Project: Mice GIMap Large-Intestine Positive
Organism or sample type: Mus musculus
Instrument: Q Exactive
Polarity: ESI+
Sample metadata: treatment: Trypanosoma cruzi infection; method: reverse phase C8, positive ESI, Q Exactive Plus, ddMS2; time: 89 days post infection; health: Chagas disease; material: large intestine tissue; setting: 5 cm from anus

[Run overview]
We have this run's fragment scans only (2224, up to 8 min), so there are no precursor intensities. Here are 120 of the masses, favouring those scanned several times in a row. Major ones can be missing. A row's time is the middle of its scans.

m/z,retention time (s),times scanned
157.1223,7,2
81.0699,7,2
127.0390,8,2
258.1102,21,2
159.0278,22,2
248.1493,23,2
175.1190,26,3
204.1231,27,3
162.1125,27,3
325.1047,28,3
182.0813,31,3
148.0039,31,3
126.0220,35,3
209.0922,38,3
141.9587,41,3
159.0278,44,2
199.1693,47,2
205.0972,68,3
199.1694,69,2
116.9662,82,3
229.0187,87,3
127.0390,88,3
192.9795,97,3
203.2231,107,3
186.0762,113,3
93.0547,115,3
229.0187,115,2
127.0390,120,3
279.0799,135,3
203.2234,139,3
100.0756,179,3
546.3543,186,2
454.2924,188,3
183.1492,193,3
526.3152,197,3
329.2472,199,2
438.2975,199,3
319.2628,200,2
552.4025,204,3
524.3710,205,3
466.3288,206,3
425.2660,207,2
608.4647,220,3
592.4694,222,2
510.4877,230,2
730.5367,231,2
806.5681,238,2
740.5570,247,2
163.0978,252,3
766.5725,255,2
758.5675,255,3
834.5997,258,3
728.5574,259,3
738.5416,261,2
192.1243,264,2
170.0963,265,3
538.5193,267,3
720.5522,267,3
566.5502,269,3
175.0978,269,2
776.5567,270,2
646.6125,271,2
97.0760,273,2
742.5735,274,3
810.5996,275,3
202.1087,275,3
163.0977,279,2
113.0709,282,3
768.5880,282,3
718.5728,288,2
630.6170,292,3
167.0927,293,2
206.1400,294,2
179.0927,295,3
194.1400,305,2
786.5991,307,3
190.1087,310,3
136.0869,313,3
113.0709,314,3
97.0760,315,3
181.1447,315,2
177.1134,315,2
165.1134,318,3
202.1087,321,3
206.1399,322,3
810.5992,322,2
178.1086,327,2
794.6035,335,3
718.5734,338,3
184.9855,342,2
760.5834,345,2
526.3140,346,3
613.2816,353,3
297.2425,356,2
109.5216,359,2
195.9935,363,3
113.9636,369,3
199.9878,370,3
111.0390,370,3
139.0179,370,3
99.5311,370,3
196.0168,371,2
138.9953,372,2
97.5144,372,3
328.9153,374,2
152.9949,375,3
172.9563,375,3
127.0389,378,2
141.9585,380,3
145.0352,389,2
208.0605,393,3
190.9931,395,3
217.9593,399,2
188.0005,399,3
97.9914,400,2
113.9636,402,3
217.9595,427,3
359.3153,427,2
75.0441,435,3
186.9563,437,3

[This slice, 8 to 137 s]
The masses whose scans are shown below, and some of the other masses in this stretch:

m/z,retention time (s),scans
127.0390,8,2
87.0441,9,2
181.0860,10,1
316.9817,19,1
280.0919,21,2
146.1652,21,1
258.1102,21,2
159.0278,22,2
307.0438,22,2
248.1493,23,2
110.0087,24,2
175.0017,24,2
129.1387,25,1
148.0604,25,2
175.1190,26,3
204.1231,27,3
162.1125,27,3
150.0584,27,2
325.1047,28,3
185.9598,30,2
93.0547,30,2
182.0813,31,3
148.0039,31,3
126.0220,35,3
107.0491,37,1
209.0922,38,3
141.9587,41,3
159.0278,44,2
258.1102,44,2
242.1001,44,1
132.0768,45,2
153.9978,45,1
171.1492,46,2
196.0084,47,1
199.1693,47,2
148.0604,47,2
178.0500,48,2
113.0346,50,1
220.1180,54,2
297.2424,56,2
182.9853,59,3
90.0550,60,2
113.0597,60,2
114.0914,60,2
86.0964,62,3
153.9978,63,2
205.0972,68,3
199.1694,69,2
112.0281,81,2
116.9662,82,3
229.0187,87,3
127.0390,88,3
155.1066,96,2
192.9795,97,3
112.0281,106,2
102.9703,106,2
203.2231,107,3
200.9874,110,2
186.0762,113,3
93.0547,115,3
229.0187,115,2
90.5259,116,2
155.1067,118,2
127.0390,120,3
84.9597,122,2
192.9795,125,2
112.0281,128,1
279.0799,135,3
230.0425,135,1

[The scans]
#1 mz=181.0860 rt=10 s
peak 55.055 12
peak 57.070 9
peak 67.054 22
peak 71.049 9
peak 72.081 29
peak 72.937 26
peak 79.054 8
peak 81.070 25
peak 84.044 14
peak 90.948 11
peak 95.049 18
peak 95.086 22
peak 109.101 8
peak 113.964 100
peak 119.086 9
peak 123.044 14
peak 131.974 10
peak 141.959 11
Composition C10H13O3+; not identified further. Much of the strong signal is not assigned to this ion.

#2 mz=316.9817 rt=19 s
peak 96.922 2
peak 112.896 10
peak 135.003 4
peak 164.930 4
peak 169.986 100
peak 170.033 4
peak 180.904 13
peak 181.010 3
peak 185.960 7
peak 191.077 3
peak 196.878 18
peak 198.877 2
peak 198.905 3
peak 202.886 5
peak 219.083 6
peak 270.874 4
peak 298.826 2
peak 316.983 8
Reads as inorganic or metal-containing ion. Estimated probability 0.80.

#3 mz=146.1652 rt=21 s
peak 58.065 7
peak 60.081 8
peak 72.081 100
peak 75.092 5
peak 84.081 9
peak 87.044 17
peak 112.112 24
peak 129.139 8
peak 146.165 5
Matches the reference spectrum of spermidine. Formula C7H19N3, ion [M+H]+, structure C(CN)CCNCCCN. (Organic nitrogen compounds > Organonitrogen compounds).
Peak formulas, by exact mass:
- 146.165 = C7H20N3+ (precursor)
- 129.139 = C7H17N2+
- 75.092 = C3H11N2+
- 72.081 = C4H10N+ (*CCCCN)
- 58.065 = C3H8N+

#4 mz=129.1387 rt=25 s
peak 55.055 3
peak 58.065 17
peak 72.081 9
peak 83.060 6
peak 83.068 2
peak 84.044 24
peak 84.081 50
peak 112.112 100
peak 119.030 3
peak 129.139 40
Elutes with scan 3, and the two masses fit one molecule, C7H19N3, as [M+H]+ there and [M+H-NH3]+ here. The ion is then C7H17N2+.
Ranked candidates for C7H16N2 [M+H]+:
- 3-pyrrolidin-1-ylpropan-1-amine, NCCCN1CCCC1: 28%
- 3-(butylideneamino)propan-1-amine, CCCC=NCCCN: 4%
- other: 68%
Peak formulas, by exact mass:
- 129.139 = C7H17N2+ (precursor)
- 112.112 = C7H14N+
- 84.081 = C5H10N+
- 72.081 = C4H10N+
- 58.065 = C3H8N+

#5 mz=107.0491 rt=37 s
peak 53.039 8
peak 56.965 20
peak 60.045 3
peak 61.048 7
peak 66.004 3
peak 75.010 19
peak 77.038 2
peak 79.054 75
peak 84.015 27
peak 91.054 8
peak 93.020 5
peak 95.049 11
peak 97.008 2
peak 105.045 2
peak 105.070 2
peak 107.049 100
Composition C7H7O+; not identified further. Estimated probability 1.00.
Peak formulas, by exact mass:
- 79.054 = C6H7+
- 53.039 = C4H5+

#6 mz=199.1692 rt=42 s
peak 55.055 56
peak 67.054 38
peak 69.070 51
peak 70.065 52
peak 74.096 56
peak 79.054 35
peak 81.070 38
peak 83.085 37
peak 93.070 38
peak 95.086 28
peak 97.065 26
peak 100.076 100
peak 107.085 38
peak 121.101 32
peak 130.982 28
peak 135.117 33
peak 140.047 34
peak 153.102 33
By mass alone: 97.065 C6H9O+, 95.086 C7H11+, 83.085 C6H11+, 81.070 C6H9+, 69.070 C5H9+, 67.054 C5H7+, 55.055 C4H7+.

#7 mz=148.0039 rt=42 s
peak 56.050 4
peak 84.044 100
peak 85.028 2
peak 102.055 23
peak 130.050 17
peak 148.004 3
Composition C2H7NNaO3S+; not identified further. Another ion of the same compound would help confirm this. Much of the strong signal is not assigned to this ion.

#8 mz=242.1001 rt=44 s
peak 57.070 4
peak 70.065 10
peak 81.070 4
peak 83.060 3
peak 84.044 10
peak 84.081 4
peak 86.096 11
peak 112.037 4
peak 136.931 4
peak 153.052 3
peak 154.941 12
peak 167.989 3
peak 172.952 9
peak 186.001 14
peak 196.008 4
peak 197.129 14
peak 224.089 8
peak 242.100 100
C9H17NNaO5+; most likely C9H17NO5 as [M+Na]+. No structure assigned.

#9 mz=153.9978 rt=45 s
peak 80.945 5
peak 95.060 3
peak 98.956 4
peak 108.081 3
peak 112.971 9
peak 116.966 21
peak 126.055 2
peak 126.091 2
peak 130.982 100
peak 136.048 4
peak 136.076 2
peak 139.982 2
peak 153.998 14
Reads as inorganic or metal-containing ion. Estimated probability 0.80.

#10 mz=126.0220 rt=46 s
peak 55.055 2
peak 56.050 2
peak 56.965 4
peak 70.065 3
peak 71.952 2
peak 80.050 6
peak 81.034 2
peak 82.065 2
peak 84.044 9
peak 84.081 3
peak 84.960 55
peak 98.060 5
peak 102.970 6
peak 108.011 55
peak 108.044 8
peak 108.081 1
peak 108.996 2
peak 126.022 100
Likely Taurine, NCCS(=O)(=O)O (C2H7NO3S, [M+H]+).

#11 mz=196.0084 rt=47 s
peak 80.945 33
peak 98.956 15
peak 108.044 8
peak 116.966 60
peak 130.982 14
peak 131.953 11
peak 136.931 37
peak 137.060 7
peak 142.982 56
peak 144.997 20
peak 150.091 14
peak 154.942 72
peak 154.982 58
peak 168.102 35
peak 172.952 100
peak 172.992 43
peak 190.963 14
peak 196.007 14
Reads as inorganic or metal-containing ion. Estimated probability 0.80.

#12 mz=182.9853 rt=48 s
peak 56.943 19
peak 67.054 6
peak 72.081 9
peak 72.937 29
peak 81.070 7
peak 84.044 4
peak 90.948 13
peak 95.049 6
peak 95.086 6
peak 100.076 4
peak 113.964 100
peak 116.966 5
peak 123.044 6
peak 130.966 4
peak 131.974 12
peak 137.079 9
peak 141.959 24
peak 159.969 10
Reads as inorganic or metal-containing ion. Estimated probability 0.80.

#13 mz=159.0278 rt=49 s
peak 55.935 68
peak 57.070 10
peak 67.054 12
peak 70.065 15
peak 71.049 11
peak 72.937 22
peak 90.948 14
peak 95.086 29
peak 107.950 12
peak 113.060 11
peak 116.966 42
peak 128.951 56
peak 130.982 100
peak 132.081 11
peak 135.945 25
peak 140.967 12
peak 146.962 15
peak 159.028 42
By mass alone: 71.049 C4H7O+.

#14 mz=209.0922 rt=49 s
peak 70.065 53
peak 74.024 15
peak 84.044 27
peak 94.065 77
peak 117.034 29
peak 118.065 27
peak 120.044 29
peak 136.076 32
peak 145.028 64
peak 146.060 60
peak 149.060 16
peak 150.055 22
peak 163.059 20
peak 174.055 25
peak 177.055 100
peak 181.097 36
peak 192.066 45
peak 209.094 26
Composition C10H13N2O3+; not identified further. Estimated probability 1.00. Likely class: Organooxygen compounds.
Peak formulas, by exact mass:
- 209.094 = C10H13N2O3+ (precursor)
- 192.066 = C10H10NO3+
- 181.097 = C9H13N2O2+
- 174.055 = C10H8NO2+
- 150.055 = C8H8NO2+
- 149.060 = C9H9O2+
- 146.060 = C9H8NO+
- 145.028 = C9H5O2+
- 136.076 = C8H10NO+
- 120.044 = C7H6NO+
- 118.065 = C8H8N+
- 117.034 = C8H5O+
- 94.065 = C6H8N+
- 84.044 = C4H6NO+
- 74.024 = C2H4NO2+
- 70.065 = C4H8N+

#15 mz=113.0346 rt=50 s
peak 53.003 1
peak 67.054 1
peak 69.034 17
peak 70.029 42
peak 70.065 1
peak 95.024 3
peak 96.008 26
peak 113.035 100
[M+H]+ of C4H4N2O2; a weak lead is Uracil, O=c1cc[nH]c(=O)[nH]1 or something close to it. Estimated probability 0.58. Likely class: Diazines.
Ranked candidates for C4H4N2O2 [M+H]+:
- Uracil, O=c1cc[nH]c(=O)[nH]1: 44%
- other: 56%
Peak formulas, by exact mass:
- 113.035 = C4H5N2O2+ (precursor)
- 96.008 = C4H2NO2+
- 95.024 = C4H3N2O+
- 70.029 = C3H4NO+

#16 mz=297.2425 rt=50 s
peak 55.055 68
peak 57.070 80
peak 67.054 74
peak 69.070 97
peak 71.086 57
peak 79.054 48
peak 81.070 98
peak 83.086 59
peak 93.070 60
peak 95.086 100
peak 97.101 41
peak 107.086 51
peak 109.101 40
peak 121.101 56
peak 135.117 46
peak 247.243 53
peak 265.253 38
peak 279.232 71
Losses from the precursor: H2O to 279.232. By mass alone: 135.117 C10H15+, 121.101 C9H13+, 109.101 C8H13+, 107.086 C8H11+, 97.101 C7H13+, 95.086 C7H11+, 93.070 C7H9+, 83.086 C6H11+, 81.070 C6H9+, 79.054 C6H7+, 71.086 C5H11+, 69.070 C5H9+, 67.054 C5H7+, 57.070 C4H9+, 55.055 C4H7+.

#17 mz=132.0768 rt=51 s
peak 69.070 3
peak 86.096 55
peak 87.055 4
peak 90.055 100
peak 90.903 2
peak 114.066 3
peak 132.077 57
Likely Creatine, CN(CC(=O)O)C(=N)N (C4H9N3O2, [M+H]+). Estimated probability 0.88.
Ranked candidates for C4H9N3O2 [M+H]+:
- Creatine, CN(CC(=O)O)C(=N)N: 88%
- other: 12%
Peak formulas, by exact mass:
- 132.077 = C4H10N3O2+ (precursor)
- 90.055 = C3H8NO2+

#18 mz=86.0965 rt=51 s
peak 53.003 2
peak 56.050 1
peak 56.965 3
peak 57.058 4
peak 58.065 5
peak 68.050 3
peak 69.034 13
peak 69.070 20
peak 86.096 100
C5H12N+; most likely C5H11N as [M+H]+. No structure assigned. Estimated probability 0.80.
Ranked candidates for C5H11N [M+H]+:
- pentan-2-imine, CCCC(C)=N: 11%
- Piperidine, C1CCNCC1: 10%
- other: 79%
Peak formulas, by exact mass:
- 86.096 = C5H12N+ (precursor)
- 69.070 = C5H9+
- 58.065 = C3H8N+
- 56.050 = C3H6N+

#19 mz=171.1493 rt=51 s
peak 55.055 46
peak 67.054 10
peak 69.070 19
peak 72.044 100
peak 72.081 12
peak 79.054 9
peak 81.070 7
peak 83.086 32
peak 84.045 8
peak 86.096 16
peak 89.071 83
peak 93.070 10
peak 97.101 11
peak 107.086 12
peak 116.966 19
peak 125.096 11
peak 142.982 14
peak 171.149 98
C9H19N2O+; most likely C9H18N2O as [M+H]+. No structure assigned. Estimated probability 0.89.
Ranked candidates for C9H18N2O [M+H]+:
- 3-Cyclohexyl-1,1-dimethylurea, CN(C)C(=O)NC1CCCCC1: 22%
- other: 78%
Peak formulas, by exact mass:
- 171.149 = C9H19N2O+ (precursor)
- 125.096 = C8H13O+
- 107.086 = C8H11+
- 97.101 = C7H13+
- 93.070 = C7H9+
- 89.071 = C3H9N2O+
- 86.096 = C5H12N+
- 84.045 = C4H6NO+
- 83.086 = C6H11+
- 81.070 = C6H9+
- 79.054 = C6H7+
- 72.081 = C4H10N+
- 72.044 = C3H6NO+
- 69.070 = C5H9+
- 67.054 = C5H7+
- 55.055 = C4H7+

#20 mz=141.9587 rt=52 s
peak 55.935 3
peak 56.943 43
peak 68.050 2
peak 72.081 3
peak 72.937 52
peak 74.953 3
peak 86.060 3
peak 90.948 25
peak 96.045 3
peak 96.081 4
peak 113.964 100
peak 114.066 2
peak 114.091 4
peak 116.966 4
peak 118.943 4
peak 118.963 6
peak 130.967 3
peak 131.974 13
Reads as inorganic or metal-containing ion. Estimated probability 0.80.

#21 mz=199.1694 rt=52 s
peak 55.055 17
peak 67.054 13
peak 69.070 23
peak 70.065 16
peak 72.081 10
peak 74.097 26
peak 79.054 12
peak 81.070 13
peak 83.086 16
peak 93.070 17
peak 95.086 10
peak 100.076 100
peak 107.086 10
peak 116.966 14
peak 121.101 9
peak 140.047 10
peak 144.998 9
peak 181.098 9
By mass alone: 95.086 C7H11+, 83.086 C6H11+, 81.070 C6H9+, 69.070 C5H9+, 67.054 C5H7+, 55.055 C4H7+.

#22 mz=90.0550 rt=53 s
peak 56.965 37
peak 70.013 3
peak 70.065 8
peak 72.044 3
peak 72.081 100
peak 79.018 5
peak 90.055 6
Composition C3H8NO2+; not identified further. Possibly formed in the source. Much of the strong signal is not assigned to this ion.

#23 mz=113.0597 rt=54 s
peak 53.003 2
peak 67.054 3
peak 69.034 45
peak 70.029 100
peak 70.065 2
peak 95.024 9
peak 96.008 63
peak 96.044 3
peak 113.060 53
Composition C6H9O2+; not identified further.

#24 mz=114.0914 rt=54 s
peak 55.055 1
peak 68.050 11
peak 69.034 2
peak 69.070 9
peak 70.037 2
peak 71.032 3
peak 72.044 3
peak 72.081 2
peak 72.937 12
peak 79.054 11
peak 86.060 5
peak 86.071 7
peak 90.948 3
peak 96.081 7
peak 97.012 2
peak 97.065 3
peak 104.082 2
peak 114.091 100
[M+H]+ of C6H11NO; best candidate, uncertain: Caprolactam, OC1=NCCCCC1. Estimated probability 0.68.
Ranked candidates:
- Caprolactam, OC1=NCCCCC1 as [M+H]+: 68%
- Aminocaproic acid, NCCCCCC(=O)O as [M+H-H2O]+: 4%
- other: 28%
Peak formulas, by exact mass:
- 114.091 = C6H12NO+ (precursor)
- 97.065 = C6H9O+
- 96.081 = C6H10N+
- 86.060 = C4H8NO+
- 79.054 = C6H7+
- 72.081 = C4H10N+
- 72.044 = C3H6NO+
- 69.070 = C5H9+
- 69.034 = C4H5O+
- 68.050 = C4H6N+
- 55.055 = C4H7+

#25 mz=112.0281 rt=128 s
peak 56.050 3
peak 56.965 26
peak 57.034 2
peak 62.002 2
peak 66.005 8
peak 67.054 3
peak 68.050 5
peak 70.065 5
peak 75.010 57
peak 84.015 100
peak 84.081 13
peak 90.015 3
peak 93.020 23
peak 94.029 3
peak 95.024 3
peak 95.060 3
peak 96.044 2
Unassigned.

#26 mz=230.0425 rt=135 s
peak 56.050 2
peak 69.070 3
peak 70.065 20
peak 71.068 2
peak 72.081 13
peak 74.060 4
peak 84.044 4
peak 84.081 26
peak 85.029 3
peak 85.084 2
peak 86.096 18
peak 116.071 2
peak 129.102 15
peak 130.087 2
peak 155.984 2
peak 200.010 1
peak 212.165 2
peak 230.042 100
Best ion formula, uncertain: C10H9NNaO4+. Another ion of the same compound would help confirm this.

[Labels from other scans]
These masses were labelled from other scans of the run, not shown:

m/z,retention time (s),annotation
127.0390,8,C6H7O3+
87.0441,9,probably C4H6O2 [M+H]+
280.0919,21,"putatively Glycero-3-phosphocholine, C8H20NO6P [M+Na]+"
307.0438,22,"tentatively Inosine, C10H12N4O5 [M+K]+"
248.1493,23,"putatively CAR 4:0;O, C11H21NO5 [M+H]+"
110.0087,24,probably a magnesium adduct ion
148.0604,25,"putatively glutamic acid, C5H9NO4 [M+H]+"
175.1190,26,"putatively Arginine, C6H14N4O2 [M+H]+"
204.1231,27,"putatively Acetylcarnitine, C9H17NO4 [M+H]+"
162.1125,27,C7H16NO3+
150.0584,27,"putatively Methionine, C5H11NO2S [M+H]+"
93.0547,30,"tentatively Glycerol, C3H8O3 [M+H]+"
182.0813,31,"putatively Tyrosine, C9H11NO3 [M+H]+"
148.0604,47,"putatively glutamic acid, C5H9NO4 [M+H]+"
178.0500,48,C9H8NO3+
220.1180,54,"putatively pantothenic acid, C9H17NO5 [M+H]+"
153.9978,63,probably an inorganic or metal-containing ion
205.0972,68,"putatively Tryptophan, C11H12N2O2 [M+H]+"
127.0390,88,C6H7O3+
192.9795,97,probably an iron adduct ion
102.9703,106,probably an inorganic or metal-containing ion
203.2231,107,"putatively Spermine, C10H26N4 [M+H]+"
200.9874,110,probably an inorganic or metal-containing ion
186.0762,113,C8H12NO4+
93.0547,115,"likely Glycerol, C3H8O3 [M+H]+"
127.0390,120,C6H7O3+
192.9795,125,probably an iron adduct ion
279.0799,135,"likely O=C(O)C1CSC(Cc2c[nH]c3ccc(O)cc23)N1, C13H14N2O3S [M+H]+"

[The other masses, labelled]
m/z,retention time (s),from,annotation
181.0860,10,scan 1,probably C10H13O3+ (the spectrum may be mixed)
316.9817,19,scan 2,probably an inorganic or metal-containing ion
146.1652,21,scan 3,"putatively spermidine, C7H19N3 [M+H]+"
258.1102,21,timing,probably [M+H]+ of the molecule that gives 280.0919 (putatively Glycero-3-phosphocholine)
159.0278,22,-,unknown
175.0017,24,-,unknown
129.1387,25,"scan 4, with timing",probably [M+H-NH3]+ of the molecule that gives 146.1652 (putatively spermidine)
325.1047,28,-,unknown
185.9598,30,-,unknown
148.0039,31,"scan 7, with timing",probably [M+Na]+ of the molecule that gives 126.0220 (likely Taurine)
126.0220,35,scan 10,"likely Taurine, C2H7NO3S [M+H]+"
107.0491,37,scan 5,C7H7O+
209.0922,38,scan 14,C10H13N2O3+
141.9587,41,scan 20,probably an inorganic or metal-containing ion
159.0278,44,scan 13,unknown
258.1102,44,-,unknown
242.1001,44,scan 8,probably C9H17NO5 [M+Na]+
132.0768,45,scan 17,"likely Creatine, C4H9N3O2 [M+H]+"
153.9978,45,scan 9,probably an inorganic or metal-containing ion
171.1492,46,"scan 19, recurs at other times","probably C9H18N2O [M+H]+ (perhaps background, or a peak's tail)"
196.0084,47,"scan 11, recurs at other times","probably an inorganic or metal-containing ion (perhaps background, or a peak's tail)"
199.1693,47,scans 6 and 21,unknown
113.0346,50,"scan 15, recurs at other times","tentatively Uracil or an isomer, C4H4N2O2 [M+H]+ (perhaps background, or a peak's tail)"
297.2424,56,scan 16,unknown
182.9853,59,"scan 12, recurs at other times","probably an inorganic or metal-containing ion (perhaps background, or a peak's tail)"
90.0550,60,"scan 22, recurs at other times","probably C3H8NO2+ (the spectrum may be mixed) (perhaps background, or a peak's tail)"
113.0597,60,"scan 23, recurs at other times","probably C6H9O2+ (perhaps background, or a peak's tail)"
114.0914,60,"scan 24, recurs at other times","tentatively Caprolactam, C6H11NO [M+H]+, usually a lab contaminant (perhaps background, or a peak's tail)"
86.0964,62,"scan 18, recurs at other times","probably C5H11N [M+H]+ (perhaps background, or a peak's tail)"
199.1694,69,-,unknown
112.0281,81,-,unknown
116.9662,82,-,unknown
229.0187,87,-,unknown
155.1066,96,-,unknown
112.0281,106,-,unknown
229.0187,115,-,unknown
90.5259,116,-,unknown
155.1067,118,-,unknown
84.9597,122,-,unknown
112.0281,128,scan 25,unknown
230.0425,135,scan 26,tentatively C10H9NNaO4+

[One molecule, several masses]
- At 21 s, 2 masses probably come from one molecule, putatively Glycero-3-phosphocholine (C8H20NO6P): 280.0919 [M+Na]+ and 258.1102 [M+H]+.
- At 21 s, 2 masses probably come from one molecule, putatively spermidine (C7H19N3): 146.1652 [M+H]+ and 129.1387 [M+H-NH3]+.
- At 35 s, 2 masses probably come from one molecule, likely Taurine (C2H7NO3S): 126.0220 [M+H]+ and 148.0039 [M+Na]+.